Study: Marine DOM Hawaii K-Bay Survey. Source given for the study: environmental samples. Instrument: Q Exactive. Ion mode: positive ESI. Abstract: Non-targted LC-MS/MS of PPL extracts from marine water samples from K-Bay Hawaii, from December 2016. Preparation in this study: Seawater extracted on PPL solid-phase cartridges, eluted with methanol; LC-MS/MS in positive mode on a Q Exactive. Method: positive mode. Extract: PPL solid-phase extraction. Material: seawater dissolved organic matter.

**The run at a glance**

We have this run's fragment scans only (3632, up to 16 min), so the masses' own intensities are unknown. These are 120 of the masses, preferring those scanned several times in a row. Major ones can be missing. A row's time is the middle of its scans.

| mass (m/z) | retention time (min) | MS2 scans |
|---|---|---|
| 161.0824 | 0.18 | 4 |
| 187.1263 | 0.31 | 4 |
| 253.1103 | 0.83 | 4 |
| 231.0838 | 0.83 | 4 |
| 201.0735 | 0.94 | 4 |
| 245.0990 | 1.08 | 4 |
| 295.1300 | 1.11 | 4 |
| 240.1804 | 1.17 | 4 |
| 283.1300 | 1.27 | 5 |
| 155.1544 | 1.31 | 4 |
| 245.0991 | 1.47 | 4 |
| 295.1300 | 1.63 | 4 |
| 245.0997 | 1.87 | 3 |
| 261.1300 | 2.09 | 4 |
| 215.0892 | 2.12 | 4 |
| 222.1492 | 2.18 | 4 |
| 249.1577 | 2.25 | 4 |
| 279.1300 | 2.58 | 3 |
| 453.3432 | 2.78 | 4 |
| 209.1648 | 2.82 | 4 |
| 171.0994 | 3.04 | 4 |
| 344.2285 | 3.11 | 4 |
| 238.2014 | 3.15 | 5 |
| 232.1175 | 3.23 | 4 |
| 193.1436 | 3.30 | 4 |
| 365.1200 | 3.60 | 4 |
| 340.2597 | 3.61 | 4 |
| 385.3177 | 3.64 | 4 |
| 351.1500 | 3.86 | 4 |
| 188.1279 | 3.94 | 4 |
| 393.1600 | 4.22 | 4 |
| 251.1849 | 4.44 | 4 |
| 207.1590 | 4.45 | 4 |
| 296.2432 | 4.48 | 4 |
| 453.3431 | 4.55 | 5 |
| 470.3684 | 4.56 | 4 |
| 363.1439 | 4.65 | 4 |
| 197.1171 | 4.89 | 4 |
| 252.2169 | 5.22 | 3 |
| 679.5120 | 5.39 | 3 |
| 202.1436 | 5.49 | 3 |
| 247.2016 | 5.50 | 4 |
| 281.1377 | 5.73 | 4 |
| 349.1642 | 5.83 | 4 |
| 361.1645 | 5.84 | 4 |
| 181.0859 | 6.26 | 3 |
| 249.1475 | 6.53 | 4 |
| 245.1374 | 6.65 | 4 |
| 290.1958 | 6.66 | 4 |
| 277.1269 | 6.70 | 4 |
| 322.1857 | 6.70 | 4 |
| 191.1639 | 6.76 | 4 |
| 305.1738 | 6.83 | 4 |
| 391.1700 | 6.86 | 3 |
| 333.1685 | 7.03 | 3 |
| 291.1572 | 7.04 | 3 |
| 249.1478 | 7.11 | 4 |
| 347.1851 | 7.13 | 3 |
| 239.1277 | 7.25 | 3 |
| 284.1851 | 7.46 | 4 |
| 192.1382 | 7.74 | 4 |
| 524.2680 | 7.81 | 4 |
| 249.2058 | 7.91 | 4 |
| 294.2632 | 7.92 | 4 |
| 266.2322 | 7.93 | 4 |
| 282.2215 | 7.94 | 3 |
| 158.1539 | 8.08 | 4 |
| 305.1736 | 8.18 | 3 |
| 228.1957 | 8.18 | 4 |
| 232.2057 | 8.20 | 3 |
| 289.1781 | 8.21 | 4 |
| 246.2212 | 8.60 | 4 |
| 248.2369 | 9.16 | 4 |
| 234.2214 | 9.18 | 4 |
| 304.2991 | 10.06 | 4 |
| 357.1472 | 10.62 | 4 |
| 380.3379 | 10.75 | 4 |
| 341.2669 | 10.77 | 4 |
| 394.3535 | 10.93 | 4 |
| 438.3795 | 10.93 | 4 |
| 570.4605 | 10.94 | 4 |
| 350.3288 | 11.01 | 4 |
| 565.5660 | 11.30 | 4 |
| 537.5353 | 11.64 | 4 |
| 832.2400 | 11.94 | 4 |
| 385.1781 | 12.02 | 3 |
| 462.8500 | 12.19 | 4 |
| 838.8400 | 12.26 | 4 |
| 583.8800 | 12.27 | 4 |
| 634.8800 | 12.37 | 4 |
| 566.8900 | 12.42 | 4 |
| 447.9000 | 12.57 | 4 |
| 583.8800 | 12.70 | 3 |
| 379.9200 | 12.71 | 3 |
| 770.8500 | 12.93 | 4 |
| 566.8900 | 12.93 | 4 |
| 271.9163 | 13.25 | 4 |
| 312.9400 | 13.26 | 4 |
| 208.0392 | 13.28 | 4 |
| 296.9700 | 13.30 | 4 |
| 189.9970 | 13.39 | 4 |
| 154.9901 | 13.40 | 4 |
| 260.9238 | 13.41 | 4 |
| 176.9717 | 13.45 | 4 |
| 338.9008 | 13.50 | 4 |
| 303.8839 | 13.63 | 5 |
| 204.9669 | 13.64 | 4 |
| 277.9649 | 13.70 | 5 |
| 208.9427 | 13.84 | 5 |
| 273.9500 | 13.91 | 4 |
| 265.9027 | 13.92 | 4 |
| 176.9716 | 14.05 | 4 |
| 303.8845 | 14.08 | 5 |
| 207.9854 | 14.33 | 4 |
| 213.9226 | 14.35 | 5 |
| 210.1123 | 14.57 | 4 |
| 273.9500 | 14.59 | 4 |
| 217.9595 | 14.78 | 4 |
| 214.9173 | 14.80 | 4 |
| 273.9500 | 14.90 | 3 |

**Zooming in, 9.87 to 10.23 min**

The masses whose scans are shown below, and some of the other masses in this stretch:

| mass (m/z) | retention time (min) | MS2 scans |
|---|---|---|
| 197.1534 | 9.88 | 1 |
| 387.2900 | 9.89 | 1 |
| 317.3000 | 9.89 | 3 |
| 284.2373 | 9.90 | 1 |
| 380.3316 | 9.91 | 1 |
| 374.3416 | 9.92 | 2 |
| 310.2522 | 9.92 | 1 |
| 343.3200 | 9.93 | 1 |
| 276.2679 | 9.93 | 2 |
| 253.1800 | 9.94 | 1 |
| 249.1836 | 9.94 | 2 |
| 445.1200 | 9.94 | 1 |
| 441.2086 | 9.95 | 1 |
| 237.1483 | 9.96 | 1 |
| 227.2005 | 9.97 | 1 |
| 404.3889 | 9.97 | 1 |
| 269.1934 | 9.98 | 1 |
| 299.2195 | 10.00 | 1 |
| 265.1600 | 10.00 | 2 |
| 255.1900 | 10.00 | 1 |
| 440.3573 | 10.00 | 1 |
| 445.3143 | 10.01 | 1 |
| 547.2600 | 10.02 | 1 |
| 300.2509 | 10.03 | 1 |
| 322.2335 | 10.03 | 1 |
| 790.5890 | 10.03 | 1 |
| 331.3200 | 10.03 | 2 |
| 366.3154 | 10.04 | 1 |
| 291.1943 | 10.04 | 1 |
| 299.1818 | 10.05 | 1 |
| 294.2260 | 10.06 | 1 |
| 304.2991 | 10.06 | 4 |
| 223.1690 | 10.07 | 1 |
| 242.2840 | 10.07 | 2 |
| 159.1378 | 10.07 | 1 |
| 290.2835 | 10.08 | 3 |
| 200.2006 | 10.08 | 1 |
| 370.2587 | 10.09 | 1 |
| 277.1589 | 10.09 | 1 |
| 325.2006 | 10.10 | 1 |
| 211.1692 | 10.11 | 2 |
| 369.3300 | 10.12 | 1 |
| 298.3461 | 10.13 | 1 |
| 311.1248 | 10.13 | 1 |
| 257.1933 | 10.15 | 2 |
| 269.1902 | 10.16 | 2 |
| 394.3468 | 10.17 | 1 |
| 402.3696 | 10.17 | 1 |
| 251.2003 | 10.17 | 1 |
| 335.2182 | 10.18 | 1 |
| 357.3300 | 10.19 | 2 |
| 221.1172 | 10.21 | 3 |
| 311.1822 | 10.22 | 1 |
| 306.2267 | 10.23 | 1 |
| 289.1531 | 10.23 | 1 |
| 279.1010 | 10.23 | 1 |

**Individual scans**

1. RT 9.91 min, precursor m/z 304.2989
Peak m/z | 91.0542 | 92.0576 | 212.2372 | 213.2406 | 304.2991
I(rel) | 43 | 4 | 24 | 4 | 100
[M]+ of C21H38N: Benzododecinium, CCCCCCCCCCCC[N+](C)(C)Cc1ccccc1, or an isomer much like it. Confidence 0.97.
Assigned peaks: 91.0542 C7H7+; 212.2372 C14H30N+ loss of C7H8; 304.2991 C21H38N+ (precursor)

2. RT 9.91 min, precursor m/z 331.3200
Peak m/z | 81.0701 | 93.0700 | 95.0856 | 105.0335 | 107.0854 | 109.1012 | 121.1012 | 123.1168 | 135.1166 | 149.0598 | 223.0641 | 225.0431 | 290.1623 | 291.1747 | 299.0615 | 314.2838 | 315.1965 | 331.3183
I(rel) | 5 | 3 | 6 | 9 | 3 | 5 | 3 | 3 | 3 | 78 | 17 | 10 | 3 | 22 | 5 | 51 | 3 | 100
Fragments with one fitting formula: 109.1012 C8H13+, 95.0856 C7H11+, 81.0701 C6H9+. Tentative formulas, best first: C20H43O3+ 0.16. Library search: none.

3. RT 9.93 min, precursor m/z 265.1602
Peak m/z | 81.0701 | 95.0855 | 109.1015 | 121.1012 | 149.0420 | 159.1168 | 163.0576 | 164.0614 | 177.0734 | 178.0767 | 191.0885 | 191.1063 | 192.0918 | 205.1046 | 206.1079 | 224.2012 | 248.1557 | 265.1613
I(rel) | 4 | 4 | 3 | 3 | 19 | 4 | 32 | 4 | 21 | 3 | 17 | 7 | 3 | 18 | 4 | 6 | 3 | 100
Tentative composition C16H25OS+. Confidence 0.89.
Assigned peaks: 81.0701 C6H9+ loss of C10H16OS; 95.0855 C7H11+ loss of C9H14OS; 109.1015 C8H13+ loss of C8H12OS; 121.1012 C9H13+ loss of C7H12OS; 149.0420 C9H9S+ loss of C7H16O; 159.1168 C12H15+ loss of C4H10OS; 163.0576 C10H11S+ loss of C6H14O; 177.0734 C11H13S+ loss of C5H12O; 191.0885 C12H15S+ loss of C4H10O; 205.1046 C13H17S+ loss of C3H8O; 265.1613 C16H25OS+ (precursor)

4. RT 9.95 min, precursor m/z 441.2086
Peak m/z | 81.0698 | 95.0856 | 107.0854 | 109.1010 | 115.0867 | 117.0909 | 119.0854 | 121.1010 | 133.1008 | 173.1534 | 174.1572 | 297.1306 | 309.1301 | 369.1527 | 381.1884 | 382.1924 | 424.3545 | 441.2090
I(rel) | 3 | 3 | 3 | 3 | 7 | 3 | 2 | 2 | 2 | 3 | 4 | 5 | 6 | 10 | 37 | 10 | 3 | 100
C20H34NaO9+; most likely C20H34O9 as [M+Na]+. No structure assigned. Confidence 0.95.
Assigned peaks: 81.0698 C6H9+; 95.0856 C7H11+; 107.0854 C8H11+; 109.1010 C8H13+; 117.0909 C6H13O2+; 119.0854 C9H11+; 121.1010 C9H13+; 133.1008 C10H13+; 173.1534 C10H21O2+; 297.1306 C13H22NaO6+ loss of C7H12O3; 309.1301 C14H22NaO6+ loss of C6H12O3; 381.1884 C18H30NaO7+ loss of C2H4O2; 441.2090 C20H34NaO9+ (precursor)

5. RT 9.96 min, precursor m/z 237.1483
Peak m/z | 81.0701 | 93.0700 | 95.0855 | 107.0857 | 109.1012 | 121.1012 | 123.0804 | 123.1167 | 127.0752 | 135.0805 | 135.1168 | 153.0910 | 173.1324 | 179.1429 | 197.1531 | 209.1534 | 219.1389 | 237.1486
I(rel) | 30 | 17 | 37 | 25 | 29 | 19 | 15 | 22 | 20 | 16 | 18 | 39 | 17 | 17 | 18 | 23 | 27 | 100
C14H21O3+; most likely C14H20O3 as [M+H]+. No structure assigned. Confidence 0.72.
Assigned peaks: 81.0701 C6H9+ loss of C8H12O3; 93.0700 C7H9+ loss of C7H12O3; 95.0855 C7H11+ loss of C7H10O3; 107.0857 C8H11+ loss of C6H10O3; 109.1012 C8H13+ loss of C6H8O3; 121.1012 C9H13+ loss of C5H8O3; 123.0804 C8H11O+ loss of C6H10O2; 123.1167 C9H15+ loss of C5H6O3; 127.0752 C7H11O2+ loss of C7H10O; 135.0805 C9H11O+ loss of C5H10O2; 135.1168 C10H15+ loss of C4H6O3; 153.0910 C9H13O2+ loss of C5H8O; 173.1324 C13H17+ loss of CH2O2 + H2O; 179.1429 C12H19O+ loss of C2H2O2; 209.1534 C13H21O2+ loss of CO; 219.1389 C14H19O2+ loss of H2O; 237.1486 C14H21O3+ (precursor)

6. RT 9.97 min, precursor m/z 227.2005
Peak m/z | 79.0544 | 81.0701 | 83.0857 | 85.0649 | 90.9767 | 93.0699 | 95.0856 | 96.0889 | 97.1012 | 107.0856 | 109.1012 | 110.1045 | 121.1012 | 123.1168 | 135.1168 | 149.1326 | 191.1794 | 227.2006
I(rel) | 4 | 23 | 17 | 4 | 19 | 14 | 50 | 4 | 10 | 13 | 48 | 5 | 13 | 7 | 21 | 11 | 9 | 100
C14H27O2+; most likely C14H26O2 as [M+H]+. No structure assigned. Confidence 0.97.
Assigned peaks: 79.0544 C6H7+; 81.0701 C6H9+ loss of C8H18O2; 83.0857 C6H11+ loss of C8H16O2; 85.0649 C5H9O+ loss of C9H18O; 93.0699 C7H9+; 95.0856 C7H11+ loss of C7H16O2; 97.1012 C7H13+ loss of C7H14O2; 107.0856 C8H11+; 109.1012 C8H13+ loss of C6H14O2; 121.1012 C9H13+; 123.1168 C9H15+ loss of C5H12O2; 149.1326 C11H17+; 191.1794 C14H23+ loss of 2 H2O; 227.2006 C14H27O2+ (precursor)

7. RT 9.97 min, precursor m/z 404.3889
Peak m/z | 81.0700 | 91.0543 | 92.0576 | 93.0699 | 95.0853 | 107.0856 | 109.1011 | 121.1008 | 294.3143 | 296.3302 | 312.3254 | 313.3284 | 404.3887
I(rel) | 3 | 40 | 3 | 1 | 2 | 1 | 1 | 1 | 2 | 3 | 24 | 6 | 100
The ion is C27H50NO+. Confidence 1.00.
Candidates for C27H50NO [M]+, with the chance of each: 9% CCCCCCCCCCCCCCCCC(O)C[N+](C)(C)Cc1ccccc1 (in silico); 3% C[N+](C)(CCCCCCCCCCCCCCCCCCO)Cc1ccccc1 (in silico); 88% none of these
Assigned peaks: 81.0700 C6H9+; 91.0543 C7H7+; 294.3143 C20H40N+ loss of C7H10O; 296.3302 C20H42N+ loss of C7H8O; 312.3254 C20H42NO+ loss of C7H8; 404.3887 C27H50NO+ (precursor)

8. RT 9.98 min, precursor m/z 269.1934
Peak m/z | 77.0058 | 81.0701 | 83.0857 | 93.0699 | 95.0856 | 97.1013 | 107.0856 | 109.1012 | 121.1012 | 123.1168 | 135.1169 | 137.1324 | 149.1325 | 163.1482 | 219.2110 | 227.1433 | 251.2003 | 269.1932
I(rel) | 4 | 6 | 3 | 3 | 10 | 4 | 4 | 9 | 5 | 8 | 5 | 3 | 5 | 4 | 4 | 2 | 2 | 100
Tentative composition C16H29OS+. Confidence 0.53.
Assigned peaks: 77.0058 C2H5OS+ loss of C14H24; 81.0701 C6H9+ loss of C10H20OS; 83.0857 C6H11+ loss of C10H18OS; 93.0699 C7H9+ loss of C9H20OS; 95.0856 C7H11+ loss of C9H18OS; 97.1013 C7H13+ loss of C9H16OS; 107.0856 C8H11+ loss of C8H18OS; 109.1012 C8H13+ loss of C8H16OS; 121.1012 C9H13+ loss of C7H16OS; 123.1168 C9H15+ loss of C7H14OS; 135.1169 C10H15+ loss of C6H14OS; 137.1324 C10H17+ loss of C6H12OS; 149.1325 C11H17+ loss of C5H12OS; 163.1482 C12H19+ loss of C4H10OS; 219.2110 C16H27+ loss of H2OS; 269.1932 C16H29OS+ (precursor)

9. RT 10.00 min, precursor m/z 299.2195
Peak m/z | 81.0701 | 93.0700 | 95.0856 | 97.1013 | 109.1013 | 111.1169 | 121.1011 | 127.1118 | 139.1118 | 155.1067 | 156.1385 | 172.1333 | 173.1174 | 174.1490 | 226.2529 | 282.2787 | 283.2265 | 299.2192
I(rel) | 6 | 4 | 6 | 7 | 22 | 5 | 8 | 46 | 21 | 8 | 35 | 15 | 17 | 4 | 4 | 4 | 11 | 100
Tentatively 2-[2-(2-nonoxyethoxy)ethoxy]ethanol, CCCCCCCCCOCCOCCOCCO (C15H32O4, [M+Na]+). This ion alone may not settle the call. Confidence 0.51.
Assigned peaks: 81.0701 C6H9+; 93.0700 C7H9+; 95.0856 C7H11+; 97.1013 C7H13+; 109.1013 C8H13+; 111.1169 C8H15+; 121.1011 C9H13+; 127.1118 C8H15O+; 139.1118 C9H15O+; 155.1067 C9H15O2+; 173.1174 C9H17O3+; 299.2192 C15H32NaO4+ (precursor)

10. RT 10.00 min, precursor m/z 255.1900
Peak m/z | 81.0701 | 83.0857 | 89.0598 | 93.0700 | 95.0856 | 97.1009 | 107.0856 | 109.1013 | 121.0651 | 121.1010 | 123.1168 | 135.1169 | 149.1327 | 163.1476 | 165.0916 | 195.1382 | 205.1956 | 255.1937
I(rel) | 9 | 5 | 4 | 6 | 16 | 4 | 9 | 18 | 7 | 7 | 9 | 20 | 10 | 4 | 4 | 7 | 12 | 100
Fragments with one fitting formula: 149.1327 C11H17+, 135.1169 C10H15+, 123.1168 C9H15+, 121.1010 C9H13+, 109.1013 C8H13+, 107.0856 C8H11+, 97.1009 C7H13+, 95.0856 C7H11+, 93.0700 C7H9+, 83.0857 C6H11+, 81.0701 C6H9+. Formula: undetermined. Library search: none.

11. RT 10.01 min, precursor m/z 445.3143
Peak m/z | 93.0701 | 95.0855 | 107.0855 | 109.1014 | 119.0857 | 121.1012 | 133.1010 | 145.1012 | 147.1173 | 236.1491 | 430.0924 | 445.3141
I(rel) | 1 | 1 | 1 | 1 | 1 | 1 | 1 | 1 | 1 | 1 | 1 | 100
Tentative composition C22H46NaO7+. This ion alone may not settle the call. Confidence 0.69.
Assigned peaks: 93.0701 C7H9+; 95.0855 C7H11+; 107.0855 C8H11+; 109.1014 C8H13+; 119.0857 C9H11+; 121.1012 C9H13+; 133.1010 C10H13+; 145.1012 C11H13+; 147.1173 C11H15+; 445.3141 C22H46NaO7+ (precursor)

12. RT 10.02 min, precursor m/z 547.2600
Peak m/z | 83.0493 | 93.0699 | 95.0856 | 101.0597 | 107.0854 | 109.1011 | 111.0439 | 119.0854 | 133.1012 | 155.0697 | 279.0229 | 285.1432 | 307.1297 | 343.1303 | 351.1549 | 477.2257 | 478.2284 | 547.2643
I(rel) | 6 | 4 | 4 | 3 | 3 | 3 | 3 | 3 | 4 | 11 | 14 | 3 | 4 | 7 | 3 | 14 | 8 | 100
Fragments with one fitting formula: 133.1012 C10H13+, 119.0854 C9H11+, 109.1011 C8H13+, 107.0854 C8H11+, 95.0856 C7H11+, 93.0699 C7H9+. Formula: undetermined. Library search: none.

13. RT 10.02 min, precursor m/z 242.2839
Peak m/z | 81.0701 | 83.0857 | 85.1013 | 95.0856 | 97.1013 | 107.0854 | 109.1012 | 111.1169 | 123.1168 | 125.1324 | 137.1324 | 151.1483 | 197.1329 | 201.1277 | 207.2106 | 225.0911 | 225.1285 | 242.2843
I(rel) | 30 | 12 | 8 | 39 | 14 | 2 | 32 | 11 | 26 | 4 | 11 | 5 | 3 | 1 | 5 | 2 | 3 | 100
The ion is C16H36N+.

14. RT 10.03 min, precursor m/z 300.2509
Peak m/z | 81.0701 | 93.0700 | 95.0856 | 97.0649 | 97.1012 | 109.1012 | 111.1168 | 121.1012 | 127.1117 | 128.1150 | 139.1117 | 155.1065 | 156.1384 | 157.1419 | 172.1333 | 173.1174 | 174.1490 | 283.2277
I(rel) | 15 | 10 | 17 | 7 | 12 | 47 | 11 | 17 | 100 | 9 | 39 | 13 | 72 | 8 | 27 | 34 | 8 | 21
The ion is C17H34NO3+. Confidence 0.99.
Assigned peaks: 81.0701 C6H9+; 93.0700 C7H9+; 95.0856 C7H11+; 97.0649 C6H9O+; 97.1012 C7H13+; 109.1012 C8H13+ loss of C9H21NO3; 111.1168 C8H15+ loss of C9H19NO3; 121.1012 C9H13+; 127.1117 C8H15O+ loss of C9H19NO2; 139.1117 C9H15O+ loss of C8H19NO2; 155.1065 C9H15O2+ loss of C8H19NO; 156.1384 C9H18NO+ loss of C8H16O2; 172.1333 C9H18NO2+ loss of C8H16O; 173.1174 C9H17O3+ loss of C8H17N; 174.1490 C9H20NO2+ loss of C8H14O; 283.2277 C17H31O3+ loss of NH3

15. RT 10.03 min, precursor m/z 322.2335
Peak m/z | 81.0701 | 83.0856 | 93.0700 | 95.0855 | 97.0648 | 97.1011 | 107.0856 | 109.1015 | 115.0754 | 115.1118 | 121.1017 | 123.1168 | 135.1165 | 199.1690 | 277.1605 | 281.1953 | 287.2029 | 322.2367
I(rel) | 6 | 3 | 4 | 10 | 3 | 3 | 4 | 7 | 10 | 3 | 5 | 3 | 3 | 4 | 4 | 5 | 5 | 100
The ion is C17H33NNaO3+. This ion alone may not settle the call. Confidence 0.94.
Assigned peaks: 81.0701 C6H9+; 83.0856 C6H11+; 93.0700 C7H9+; 95.0855 C7H11+; 97.0648 C6H9O+; 97.1011 C7H13+; 107.0856 C8H11+; 109.1015 C8H13+; 115.0754 C6H11O2+; 115.1118 C7H15O+; 121.1017 C9H13+; 123.1168 C9H15+ loss of C8H18NNaO3; 135.1165 C10H15+; 199.1690 C12H23O2+ loss of C5H10NNaO; 322.2367 C17H33NNaO3+ (precursor)

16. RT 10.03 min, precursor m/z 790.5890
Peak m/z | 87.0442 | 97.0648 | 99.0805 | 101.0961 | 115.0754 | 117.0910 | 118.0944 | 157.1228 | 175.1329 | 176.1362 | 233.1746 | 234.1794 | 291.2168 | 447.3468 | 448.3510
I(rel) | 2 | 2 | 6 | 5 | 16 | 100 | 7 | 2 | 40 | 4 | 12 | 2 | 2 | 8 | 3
[M+NH4]+ of C39H80O14, probably CC(O)COC(C)COC(C)COC(C)COC(C)COC(C)COC(C)COC(C)COC(C)COC(C)COC(C)COC(C)COC(C)CO. Confidence 0.76.
Candidates for C39H80O14 [M+NH4]+, with the chance of each: 76% CC(O)COC(C)COC(C)COC(C)COC(C)COC(C)COC(C)COC(C)COC(C)COC(C)COC(C)COC(C)COC(C)CO; 24% none of these
Assigned peaks: 99.0805 C6H11O+; 101.0961 C6H13O+; 115.0754 C6H11O2+; 117.0910 C6H13O2+; 175.1329 C9H19O3+; 233.1746 C12H25O4+

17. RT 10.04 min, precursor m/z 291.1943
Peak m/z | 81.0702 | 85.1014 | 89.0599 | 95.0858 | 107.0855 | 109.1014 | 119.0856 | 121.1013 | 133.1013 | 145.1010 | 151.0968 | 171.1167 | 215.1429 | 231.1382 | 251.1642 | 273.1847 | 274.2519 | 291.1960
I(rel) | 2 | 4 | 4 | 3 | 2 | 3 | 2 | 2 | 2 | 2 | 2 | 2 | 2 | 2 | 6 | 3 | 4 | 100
The ion is C18H27O3+. Confidence 0.96.
Assigned peaks: 81.0702 C6H9+; 85.1014 C6H13+; 95.0858 C7H11+ loss of C11H16O3; 107.0855 C8H11+ loss of C10H16O3; 109.1014 C8H13+ loss of C10H14O3; 119.0856 C9H11+ loss of C9H16O3; 121.1013 C9H13+ loss of C9H14O3; 133.1013 C10H13+ loss of C8H14O3; 145.1010 C11H13+ loss of C7H14O3; 171.1167 C13H15+ loss of C5H12O3; 215.1429 C15H19O+ loss of C3H8O2; 231.1382 C15H19O2+ loss of C3H8O; 251.1642 C15H23O3+ loss of C3H4; 273.1847 C18H25O2+ loss of H2O; 291.1960 C18H27O3+ (precursor)

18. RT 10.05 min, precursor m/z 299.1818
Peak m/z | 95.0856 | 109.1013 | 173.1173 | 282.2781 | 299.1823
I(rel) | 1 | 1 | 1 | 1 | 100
C14H28NaO5+; most likely C14H28O5 as [M+Na]+. No structure assigned. This ion alone may not settle the call. Confidence 0.84.
Assigned peaks: 95.0856 C7H11+; 109.1013 C8H13+; 173.1173 C9H17O3+ loss of C5H11NaO2; 299.1823 C14H28NaO5+ (precursor)

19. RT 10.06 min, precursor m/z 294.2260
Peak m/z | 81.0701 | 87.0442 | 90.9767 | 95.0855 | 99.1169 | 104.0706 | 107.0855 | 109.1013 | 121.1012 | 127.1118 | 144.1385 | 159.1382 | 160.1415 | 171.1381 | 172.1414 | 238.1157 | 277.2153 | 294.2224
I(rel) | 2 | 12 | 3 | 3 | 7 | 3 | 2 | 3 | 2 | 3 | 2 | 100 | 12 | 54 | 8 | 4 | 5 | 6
Appears at about the same time as scan 18, and together they fit one molecule, C14H28O5, as [M+Na]+ there and [M+NH4]+ here. That would make the ion C14H32NO5+.
Assigned peaks: 87.0442 C4H7O2+; 99.1169 C7H15+ loss of C7H17NO5; 159.1382 C9H19O2+ loss of C5H13NO3

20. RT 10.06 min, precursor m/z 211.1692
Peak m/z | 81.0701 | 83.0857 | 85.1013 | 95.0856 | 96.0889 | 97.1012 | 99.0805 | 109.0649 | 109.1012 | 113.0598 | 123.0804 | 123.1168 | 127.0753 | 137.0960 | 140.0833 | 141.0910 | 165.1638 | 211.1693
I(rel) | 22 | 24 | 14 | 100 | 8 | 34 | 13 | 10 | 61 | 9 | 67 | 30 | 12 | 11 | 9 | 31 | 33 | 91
C13H23O2+; most likely C13H22O2 as [M+H]+. No structure assigned. Confidence 0.99.
Assigned peaks: 81.0701 C6H9+ loss of C7H14O2; 83.0857 C6H11+ loss of C7H12O2; 85.1013 C6H13+ loss of C7H10O2; 95.0856 C7H11+ loss of C6H12O2; 97.1012 C7H13+ loss of C6H10O2; 99.0805 C6H11O+ loss of C7H12O; 109.0649 C7H9O+ loss of C6H14O; 109.1012 C8H13+ loss of C5H10O2; 113.0598 C6H9O2+ loss of C7H14; 123.0804 C8H11O+ loss of C5H12O; 123.1168 C9H15+ loss of C4H8O2; 127.0753 C7H11O2+ loss of C6H12; 137.0960 C9H13O+ loss of C4H10O; 141.0910 C8H13O2+ loss of C5H10; 165.1638 C12H21+ loss of CH2O2; 211.1693 C13H23O2+ (precursor)

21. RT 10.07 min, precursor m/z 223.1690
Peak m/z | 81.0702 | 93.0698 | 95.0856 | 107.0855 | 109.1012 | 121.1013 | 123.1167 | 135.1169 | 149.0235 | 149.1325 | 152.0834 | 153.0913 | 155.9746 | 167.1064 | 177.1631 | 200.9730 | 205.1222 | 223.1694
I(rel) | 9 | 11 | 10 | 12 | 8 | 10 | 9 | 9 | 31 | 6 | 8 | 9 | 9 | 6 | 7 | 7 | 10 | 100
C14H23O2+; most likely C14H22O2 as [M+H]+. No structure assigned. A better scan would help confirm this. Confidence 0.91.
Assigned peaks: 81.0702 C6H9+ loss of C8H14O2; 93.0698 C7H9+ loss of C7H14O2; 95.0856 C7H11+ loss of C7H12O2; 107.0855 C8H11+ loss of C6H12O2; 109.1012 C8H13+ loss of C6H10O2; 121.1013 C9H13+ loss of C5H10O2; 123.1167 C9H15+ loss of C5H8O2; 135.1169 C10H15+ loss of C4H8O2; 149.1325 C11H17+ loss of C3H6O2; 152.0834 C9H12O2+•; 153.0913 C9H13O2+ loss of C5H10; 167.1064 C10H15O2+ loss of C4H8; 177.1631 C13H21+ loss of CH2O2; 223.1694 C14H23O2+ (precursor)

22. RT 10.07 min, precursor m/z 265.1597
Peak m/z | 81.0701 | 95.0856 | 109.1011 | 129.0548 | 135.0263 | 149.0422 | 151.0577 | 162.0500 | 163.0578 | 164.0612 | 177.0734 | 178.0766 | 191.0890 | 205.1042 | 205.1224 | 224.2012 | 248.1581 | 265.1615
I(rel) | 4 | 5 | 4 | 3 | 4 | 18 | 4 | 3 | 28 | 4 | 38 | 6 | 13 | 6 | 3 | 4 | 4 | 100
Tentative composition C16H25OS+. A better scan would help confirm this. Confidence 0.69.
Assigned peaks: 81.0701 C6H9+ loss of C10H16OS; 95.0856 C7H11+ loss of C9H14OS; 109.1011 C8H13+ loss of C8H12OS; 135.0263 C8H7S+ loss of C8H18O; 149.0422 C9H9S+ loss of C7H16O; 151.0577 C9H11S+ loss of C7H14O; 163.0578 C10H11S+ loss of C6H14O; 177.0734 C11H13S+ loss of C5H12O; 191.0890 C12H15S+ loss of C4H10O; 205.1042 C13H17S+ loss of C3H8O; 248.1581 C16H24S+•; 265.1615 C16H25OS+ (precursor)

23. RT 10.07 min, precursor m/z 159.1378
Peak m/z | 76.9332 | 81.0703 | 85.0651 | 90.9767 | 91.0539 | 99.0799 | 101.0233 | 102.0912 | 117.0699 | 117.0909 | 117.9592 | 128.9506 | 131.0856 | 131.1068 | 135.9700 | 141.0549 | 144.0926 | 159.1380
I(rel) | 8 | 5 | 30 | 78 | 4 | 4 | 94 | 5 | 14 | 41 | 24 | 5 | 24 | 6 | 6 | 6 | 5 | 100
C9H19O2+; most likely C9H18O2 as [M+H]+. No structure assigned.

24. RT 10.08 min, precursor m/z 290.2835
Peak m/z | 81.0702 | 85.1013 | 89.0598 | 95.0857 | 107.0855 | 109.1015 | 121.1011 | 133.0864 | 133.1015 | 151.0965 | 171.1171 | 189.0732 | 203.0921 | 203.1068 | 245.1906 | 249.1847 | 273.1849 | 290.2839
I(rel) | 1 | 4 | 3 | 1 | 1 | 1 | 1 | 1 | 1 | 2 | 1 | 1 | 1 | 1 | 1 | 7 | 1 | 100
Fragments with one fitting formula: 133.1015 C10H13+, 121.1011 C9H13+, 109.1015 C8H13+, 107.0855 C8H11+, 95.0857 C7H11+, 89.0598 C4H9O2+, 85.1013 C6H13+, 81.0702 C6H9+. Formula: undetermined. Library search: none.

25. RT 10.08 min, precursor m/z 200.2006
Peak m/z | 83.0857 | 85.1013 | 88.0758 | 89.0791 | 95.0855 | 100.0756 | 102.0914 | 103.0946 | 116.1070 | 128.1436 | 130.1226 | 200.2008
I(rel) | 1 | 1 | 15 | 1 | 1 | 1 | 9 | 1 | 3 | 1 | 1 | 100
Likely Dodecanamide, CCCCCCCCCCCC(N)=O or a close isomer (C12H25NO, [M+H]+). Confidence 0.82.
Assigned peaks: 83.0857 C6H11+ loss of C6H15NO; 85.1013 C6H13+ loss of C6H13NO; 88.0758 C4H10NO+ loss of C8H16; 95.0855 C7H11+; 100.0756 C5H10NO+ loss of C7H16; 102.0914 C5H12NO+ loss of C7H14; 116.1070 C6H14NO+ loss of C6H12; 128.1436 C8H18N+ loss of C4H8O; 130.1226 C7H16NO+ loss of C5H10; 200.2008 C12H26NO+ (precursor)

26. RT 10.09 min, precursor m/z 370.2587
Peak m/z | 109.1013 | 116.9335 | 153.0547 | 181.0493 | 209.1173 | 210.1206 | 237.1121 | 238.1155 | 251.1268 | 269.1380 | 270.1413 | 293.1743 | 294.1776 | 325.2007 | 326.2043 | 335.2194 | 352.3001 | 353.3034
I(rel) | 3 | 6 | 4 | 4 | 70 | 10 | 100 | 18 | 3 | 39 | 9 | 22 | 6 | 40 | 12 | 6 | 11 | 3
Tentative composition C20H36NO5+. Confidence 0.60.
Assigned peaks: 153.0547 C8H9O3+; 181.0493 C9H9O4+; 209.1173 C12H17O3+ loss of C8H19NO2; 269.1380 C14H21O5+ loss of C6H15N; 293.1743 C17H25O4+; 325.2007 C18H29O5+ loss of C2H7N

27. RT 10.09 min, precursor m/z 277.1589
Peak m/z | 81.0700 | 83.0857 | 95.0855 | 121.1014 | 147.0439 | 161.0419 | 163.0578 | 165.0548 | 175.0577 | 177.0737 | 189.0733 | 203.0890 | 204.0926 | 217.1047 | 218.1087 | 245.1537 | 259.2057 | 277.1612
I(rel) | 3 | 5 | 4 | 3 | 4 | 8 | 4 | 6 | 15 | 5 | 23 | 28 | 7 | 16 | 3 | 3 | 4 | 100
Fragments with one fitting formula: 95.0855 C7H11+, 83.0857 C6H11+, 81.0700 C6H9+. Formula: undetermined. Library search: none.

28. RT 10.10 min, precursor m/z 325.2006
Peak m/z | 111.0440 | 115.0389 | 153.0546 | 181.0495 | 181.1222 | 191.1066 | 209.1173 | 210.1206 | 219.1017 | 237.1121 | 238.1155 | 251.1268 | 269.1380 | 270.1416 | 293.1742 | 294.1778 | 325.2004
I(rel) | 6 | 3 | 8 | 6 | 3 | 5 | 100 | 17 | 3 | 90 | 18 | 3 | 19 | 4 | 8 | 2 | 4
C18H29O5+; most likely C18H28O5 as [M+H]+. No structure assigned. Confidence 0.83.
Assigned peaks: 111.0440 C6H7O2+; 153.0546 C8H9O3+ loss of C10H20O2; 181.0495 C9H9O4+ loss of C9H20O; 191.1066 C12H15O2+ loss of C6H14O3; 209.1173 C12H17O3+ loss of C6H12O2; 237.1121 C13H17O4+ loss of C5H12O; 269.1380 C14H21O5+ loss of C4H8; 293.1742 C17H25O4+ loss of CH4O; 325.2004 C18H29O5+ (precursor)

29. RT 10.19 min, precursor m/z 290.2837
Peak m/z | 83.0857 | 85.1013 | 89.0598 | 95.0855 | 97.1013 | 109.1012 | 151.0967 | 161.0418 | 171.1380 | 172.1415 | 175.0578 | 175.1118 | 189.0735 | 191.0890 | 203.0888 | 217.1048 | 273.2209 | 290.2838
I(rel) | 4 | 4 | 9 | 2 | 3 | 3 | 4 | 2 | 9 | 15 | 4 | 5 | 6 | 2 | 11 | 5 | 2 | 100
Fragments with one fitting formula: 109.1012 C8H13+, 97.1013 C7H13+, 95.0855 C7H11+, 89.0598 C4H9O2+, 85.1013 C6H13+, 83.0857 C6H11+. Formula: undetermined. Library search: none.

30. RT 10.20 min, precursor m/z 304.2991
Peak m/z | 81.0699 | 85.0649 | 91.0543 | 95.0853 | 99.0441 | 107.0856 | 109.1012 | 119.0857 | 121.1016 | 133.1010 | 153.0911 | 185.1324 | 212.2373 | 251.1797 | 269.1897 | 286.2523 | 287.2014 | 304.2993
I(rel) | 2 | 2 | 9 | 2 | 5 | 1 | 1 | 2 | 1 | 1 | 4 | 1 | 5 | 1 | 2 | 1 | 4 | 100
Tentative composition C21H38N+. Confidence 0.87.
Assigned peaks: 81.0699 C6H9+; 91.0543 C7H7+; 95.0853 C7H11+; 107.0856 C8H11+ loss of C13H27N; 109.1012 C8H13+ loss of C13H25N; 119.0857 C9H11+ loss of C12H27N; 121.1016 C9H13+ loss of C12H25N; 133.1010 C10H13+ loss of C11H25N; 212.2373 C14H30N+ loss of C7H8; 304.2993 C21H38N+ (precursor)

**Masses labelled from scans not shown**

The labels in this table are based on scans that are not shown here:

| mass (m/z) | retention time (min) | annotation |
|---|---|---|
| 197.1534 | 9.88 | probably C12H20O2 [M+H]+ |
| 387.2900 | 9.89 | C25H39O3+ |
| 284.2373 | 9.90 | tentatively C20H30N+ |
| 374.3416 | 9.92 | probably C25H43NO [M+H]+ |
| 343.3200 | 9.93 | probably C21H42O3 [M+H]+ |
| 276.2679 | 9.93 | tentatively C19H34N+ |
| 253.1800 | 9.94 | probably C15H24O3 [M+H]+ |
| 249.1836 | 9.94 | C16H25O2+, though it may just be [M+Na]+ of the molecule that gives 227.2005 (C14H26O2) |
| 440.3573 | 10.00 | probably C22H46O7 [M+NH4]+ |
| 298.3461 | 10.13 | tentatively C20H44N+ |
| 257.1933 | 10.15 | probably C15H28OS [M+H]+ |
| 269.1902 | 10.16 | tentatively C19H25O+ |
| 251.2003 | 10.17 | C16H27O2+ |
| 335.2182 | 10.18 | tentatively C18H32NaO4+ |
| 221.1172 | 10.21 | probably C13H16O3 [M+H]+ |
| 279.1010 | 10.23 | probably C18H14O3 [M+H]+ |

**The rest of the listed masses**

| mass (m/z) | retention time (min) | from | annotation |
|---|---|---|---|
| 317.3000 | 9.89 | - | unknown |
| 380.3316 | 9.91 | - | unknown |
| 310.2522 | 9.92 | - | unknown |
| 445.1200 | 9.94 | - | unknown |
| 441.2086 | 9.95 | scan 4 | probably C20H34O9 [M+Na]+ |
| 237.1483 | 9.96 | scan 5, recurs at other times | probably C14H20O3 [M+H]+ (perhaps background, or a peak's tail) |
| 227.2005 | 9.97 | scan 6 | probably C14H26O2 [M+H]+ |
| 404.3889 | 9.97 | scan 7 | C27H50NO+ |
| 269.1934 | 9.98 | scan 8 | tentatively C16H29OS+ |
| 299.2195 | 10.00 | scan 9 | tentatively 2-[2-(2-nonoxyethoxy)ethoxy]ethanol, C15H32O4 [M+Na]+, usually a lab contaminant |
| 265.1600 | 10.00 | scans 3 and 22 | tentatively C16H25OS+ |
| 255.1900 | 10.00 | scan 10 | unknown |
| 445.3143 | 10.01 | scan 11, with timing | probably [M+Na]+ of the molecule that gives 440.3573 (C22H46O7) |
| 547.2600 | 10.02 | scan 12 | unknown |
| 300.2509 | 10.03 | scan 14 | C17H34NO3+ |
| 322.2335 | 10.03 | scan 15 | probably C17H33NNaO3+ |
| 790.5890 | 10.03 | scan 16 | likely CC(O)COC(C)COC(C)COC(C)COC(C)COC(C)COC(C)COC(C)COC(C)COC(C)COC(C)COC(C)COC(C)CO, C39H80O14 [M+NH4]+, usually a lab contaminant |
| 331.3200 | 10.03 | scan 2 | unknown |
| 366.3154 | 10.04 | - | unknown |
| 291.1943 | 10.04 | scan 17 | C18H27O3+ |
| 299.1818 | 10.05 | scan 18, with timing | probably [M+Na]+ of the molecule that gives 294.2260 (C14H28O5) |
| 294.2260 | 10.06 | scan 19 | probably C14H28O5 [M+NH4]+ |
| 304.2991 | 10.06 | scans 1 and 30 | Benzododecinium or an isomer, C21H38N [M]+, usually a lab contaminant |
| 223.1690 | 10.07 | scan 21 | probably C14H22O2 [M+H]+ |
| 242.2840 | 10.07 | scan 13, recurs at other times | probably C16H36N+ (perhaps background, or a peak's tail) |
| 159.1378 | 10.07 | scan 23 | probably C9H18O2 [M+H]+ |
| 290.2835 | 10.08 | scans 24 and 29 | unknown |
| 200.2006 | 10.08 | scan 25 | likely Dodecanamide or an isomer, C12H25NO [M+H]+, usually a lab contaminant |
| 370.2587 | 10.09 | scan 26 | tentatively C20H36NO5+ |
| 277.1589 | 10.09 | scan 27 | unknown |
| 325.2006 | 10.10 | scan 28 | probably C18H28O5 [M+H]+ |
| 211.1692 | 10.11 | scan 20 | probably C13H22O2 [M+H]+ |
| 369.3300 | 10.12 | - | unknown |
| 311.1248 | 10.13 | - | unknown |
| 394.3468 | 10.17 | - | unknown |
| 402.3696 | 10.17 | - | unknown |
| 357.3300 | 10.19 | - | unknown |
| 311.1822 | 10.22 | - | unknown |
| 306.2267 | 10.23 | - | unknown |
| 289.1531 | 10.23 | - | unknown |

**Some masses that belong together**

- At 10.00 min, 2 masses probably come from one molecule, C22H46O7: 440.3573 [M+NH4]+ and 445.3143 [M+Na]+.
- At 10.06 min, 2 masses probably come from one molecule, C14H28O5: 294.2260 [M+NH4]+ and 299.1818 [M+Na]+.